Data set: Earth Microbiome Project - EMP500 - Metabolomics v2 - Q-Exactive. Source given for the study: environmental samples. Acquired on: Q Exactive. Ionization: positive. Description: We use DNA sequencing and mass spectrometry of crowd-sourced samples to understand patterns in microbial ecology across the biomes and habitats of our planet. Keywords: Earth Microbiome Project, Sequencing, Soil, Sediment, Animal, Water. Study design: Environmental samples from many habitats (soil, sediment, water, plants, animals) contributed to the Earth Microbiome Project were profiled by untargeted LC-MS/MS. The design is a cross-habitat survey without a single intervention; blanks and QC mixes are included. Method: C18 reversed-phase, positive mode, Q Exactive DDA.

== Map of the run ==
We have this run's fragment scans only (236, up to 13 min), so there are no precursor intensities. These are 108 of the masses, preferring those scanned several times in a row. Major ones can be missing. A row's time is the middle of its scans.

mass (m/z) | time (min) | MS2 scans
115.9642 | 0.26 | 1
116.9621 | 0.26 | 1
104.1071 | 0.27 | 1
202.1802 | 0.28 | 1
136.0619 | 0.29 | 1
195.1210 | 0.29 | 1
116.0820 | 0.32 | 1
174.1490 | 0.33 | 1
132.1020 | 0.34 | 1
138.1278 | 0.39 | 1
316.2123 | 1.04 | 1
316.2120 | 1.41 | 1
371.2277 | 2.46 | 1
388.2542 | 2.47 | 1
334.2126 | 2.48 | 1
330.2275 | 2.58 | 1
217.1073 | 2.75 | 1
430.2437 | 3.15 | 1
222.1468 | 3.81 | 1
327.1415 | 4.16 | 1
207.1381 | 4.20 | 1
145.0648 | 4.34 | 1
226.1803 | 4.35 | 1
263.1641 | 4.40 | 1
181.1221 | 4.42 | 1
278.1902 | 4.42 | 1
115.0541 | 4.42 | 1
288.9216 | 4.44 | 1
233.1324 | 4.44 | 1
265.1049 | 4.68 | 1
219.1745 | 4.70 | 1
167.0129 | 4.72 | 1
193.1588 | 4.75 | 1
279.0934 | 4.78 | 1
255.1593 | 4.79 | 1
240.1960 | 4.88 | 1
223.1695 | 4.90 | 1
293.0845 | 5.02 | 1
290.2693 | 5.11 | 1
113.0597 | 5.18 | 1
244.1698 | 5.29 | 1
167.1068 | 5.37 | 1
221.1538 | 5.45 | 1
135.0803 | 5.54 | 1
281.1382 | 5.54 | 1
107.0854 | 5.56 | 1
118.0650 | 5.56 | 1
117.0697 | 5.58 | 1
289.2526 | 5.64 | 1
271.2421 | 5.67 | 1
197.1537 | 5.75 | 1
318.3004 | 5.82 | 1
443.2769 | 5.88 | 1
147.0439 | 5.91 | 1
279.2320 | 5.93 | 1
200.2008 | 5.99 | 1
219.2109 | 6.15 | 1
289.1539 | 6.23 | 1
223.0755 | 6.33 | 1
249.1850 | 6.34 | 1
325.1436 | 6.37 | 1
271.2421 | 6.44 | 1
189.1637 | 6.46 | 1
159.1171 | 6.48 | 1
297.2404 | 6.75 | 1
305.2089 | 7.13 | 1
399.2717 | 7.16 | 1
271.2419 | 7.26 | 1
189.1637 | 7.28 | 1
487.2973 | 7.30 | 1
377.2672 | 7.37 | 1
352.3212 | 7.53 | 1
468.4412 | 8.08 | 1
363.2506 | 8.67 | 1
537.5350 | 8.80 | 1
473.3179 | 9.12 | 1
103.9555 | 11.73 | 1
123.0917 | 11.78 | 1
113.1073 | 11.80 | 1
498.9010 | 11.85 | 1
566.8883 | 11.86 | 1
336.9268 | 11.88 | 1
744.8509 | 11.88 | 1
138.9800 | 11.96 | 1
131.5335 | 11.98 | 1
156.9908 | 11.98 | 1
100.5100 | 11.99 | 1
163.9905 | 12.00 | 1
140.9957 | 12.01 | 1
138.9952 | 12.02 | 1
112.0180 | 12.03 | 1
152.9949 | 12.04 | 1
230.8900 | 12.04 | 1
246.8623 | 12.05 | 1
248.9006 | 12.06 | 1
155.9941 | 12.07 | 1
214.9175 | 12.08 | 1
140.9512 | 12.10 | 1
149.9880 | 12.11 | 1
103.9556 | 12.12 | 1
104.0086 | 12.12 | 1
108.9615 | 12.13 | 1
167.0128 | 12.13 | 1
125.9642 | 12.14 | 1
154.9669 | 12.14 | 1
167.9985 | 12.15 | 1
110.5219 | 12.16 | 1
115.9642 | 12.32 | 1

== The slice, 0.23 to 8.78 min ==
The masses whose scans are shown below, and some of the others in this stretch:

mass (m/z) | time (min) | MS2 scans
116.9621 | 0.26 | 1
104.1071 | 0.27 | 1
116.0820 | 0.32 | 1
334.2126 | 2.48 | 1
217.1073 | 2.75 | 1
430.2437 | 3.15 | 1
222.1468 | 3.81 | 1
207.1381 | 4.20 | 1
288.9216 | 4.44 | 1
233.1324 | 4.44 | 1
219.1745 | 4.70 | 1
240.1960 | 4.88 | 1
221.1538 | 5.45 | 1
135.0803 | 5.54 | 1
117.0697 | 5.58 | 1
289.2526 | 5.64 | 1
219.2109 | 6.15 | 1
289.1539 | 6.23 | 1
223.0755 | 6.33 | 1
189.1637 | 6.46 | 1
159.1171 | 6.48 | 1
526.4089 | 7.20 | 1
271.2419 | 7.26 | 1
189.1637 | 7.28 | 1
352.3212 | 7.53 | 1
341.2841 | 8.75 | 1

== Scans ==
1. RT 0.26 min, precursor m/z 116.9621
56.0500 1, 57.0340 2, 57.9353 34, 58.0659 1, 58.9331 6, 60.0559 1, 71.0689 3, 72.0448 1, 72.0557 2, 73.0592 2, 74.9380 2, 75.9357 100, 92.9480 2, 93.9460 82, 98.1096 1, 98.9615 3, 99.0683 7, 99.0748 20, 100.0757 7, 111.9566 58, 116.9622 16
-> Reads as inorganic or metal-containing ion. Confidence 0.80.

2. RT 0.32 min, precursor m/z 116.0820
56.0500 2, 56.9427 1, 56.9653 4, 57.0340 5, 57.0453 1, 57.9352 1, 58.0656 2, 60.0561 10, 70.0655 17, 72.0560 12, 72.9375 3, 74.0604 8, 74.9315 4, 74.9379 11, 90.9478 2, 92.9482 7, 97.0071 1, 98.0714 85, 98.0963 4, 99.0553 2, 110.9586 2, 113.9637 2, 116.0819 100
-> C4H10N3O+; most likely C4H9N3O as [M+H]+. No structure assigned. Confidence 0.84.
Ranked candidates for C4H9N3O [M+H]+: 2-amino-1,4,5,6-tetrahydropyrimidin-6-ol, NC1=NCCC(O)N1 0.28 | not listed 0.72
Peak formulas, by exact mass: 57.0340 C3H5O+ | 74.0604 C3H8NO+ | 98.0714 C4H8N3+ | 116.0819 C4H10N3O+ precursor

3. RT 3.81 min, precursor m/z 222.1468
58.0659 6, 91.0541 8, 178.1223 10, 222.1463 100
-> Composition C11H21NNaO2+; not identified further. Another ion of the same compound would help confirm this. Confidence 0.93.
Peak formulas, by exact mass: 58.0659 C3H8N+ | 91.0541 C7H7+ | 222.1463 C11H21NNaO2+ precursor

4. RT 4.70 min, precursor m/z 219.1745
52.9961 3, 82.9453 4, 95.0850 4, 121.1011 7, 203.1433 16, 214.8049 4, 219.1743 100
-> C15H23O+; most likely C15H22O as [M+H]+. No structure assigned. Confidence 0.79.
Ranked candidates for C15H22O [M+H]+: Turmerone, CC(C)=CC(=O)CC(C)C1=CCC(C)=CC1 0.44 | 1,4,4,11-tetramethyltricyclo[5.2.2.02,6]undec-10-en-8-one, CC1=CC2(C)CC(=O)C1C1CC(C)(C)CC12 0.04 | not listed 0.52
Peak formulas, by exact mass: 95.0850 C7H11+ | 121.1011 C9H13+ | 203.1433 C14H19O+ | 219.1743 C15H23O+ precursor

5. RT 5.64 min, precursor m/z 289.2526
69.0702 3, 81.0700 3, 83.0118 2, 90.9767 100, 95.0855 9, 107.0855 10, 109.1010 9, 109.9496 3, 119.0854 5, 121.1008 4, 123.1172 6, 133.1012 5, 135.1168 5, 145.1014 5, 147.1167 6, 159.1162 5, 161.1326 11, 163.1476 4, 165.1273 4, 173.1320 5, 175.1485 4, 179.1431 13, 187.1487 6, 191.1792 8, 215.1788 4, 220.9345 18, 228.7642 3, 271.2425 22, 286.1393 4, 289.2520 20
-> Composition C20H33O+; not identified further. Some main peaks are unassigned, so the spectrum may be mixed.

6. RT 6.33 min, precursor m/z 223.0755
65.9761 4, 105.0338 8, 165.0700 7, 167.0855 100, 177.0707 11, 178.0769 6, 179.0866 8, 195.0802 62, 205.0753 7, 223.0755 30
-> C15H11O2+; most likely C15H10O2 as [M+H]+. No structure assigned. Confidence 0.72.
Ranked candidates for C15H10O2 [M+H]+: benzalcoumaranone, O=C1Oc2ccccc2C1=Cc1ccccc1 0.26 | 3-(phenylmethylene)-1-isobenzofuranone, O=C1OC(=Cc2ccccc2)c2ccccc21 0.07 | 3-Phenylcoumarin, O=c1oc2ccccc2cc1-c1ccccc1 0.06 | 4-phenylisochromen-1-one, O=c1occ(-c2ccccc2)c2ccccc12 0.03 | not listed 0.58
Peak formulas, by exact mass: 105.0338 C7H5O+ | 165.0700 C13H9+ | 167.0855 C13H11+ | 177.0707 C14H9+ | 195.0802 C14H11O+ | 223.0755 C15H11O2+ precursor

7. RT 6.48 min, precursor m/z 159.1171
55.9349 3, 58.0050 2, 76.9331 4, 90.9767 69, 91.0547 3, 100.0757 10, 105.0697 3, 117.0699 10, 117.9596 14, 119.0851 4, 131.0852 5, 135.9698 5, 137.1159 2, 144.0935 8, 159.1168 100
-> Composition C12H15+; not identified further. This scan alone may not settle the call.

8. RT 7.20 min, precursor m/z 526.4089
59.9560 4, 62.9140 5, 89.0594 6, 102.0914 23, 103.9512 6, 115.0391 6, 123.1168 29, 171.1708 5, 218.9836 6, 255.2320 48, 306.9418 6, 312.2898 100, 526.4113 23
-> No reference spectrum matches. Tentative formulas, best first: C30H56NO6+, score 0.38. By mass alone: 123.1168 C9H15+, 115.0391 C5H7O3+, 102.0914 C5H12NO+, 89.0594 C4H9O2+.

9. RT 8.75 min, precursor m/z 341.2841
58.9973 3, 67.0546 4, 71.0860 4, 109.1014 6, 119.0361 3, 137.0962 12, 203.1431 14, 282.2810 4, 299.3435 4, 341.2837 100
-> Best ion formula, uncertain: C24H37O+. Another ion of the same compound would help confirm this. Confidence 0.81.
Peak formulas, by exact mass: 67.0546 C5H7+ | 71.0860 C5H11+ | 109.1014 C8H13+ | 137.0962 C9H13O+ | 203.1431 C14H19O+ | 341.2837 C24H37O+ precursor

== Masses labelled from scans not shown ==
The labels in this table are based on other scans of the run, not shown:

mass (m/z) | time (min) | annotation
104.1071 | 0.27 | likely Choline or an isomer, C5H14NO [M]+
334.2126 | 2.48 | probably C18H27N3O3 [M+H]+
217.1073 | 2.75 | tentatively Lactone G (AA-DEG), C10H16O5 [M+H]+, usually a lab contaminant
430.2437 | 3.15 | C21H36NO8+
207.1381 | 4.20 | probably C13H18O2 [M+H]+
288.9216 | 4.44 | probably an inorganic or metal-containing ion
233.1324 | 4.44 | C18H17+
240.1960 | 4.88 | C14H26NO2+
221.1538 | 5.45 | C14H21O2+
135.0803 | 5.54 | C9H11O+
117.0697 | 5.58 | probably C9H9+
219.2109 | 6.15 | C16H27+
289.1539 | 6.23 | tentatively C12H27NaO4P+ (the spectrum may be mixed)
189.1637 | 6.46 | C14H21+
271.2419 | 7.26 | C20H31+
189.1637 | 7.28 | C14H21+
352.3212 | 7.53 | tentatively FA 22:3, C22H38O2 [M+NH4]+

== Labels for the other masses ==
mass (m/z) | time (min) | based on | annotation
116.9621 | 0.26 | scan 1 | probably an inorganic or metal-containing ion
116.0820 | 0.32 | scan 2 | probably C4H9N3O [M+H]+
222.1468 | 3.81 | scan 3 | probably C11H21NNaO2+
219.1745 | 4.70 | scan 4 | probably C15H22O [M+H]+
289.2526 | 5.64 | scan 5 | probably C20H33O+ (the spectrum may be mixed)
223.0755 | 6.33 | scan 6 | probably C15H10O2 [M+H]+
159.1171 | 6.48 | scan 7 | probably C12H15+
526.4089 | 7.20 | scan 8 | not assigned
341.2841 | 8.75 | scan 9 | tentatively C24H37O+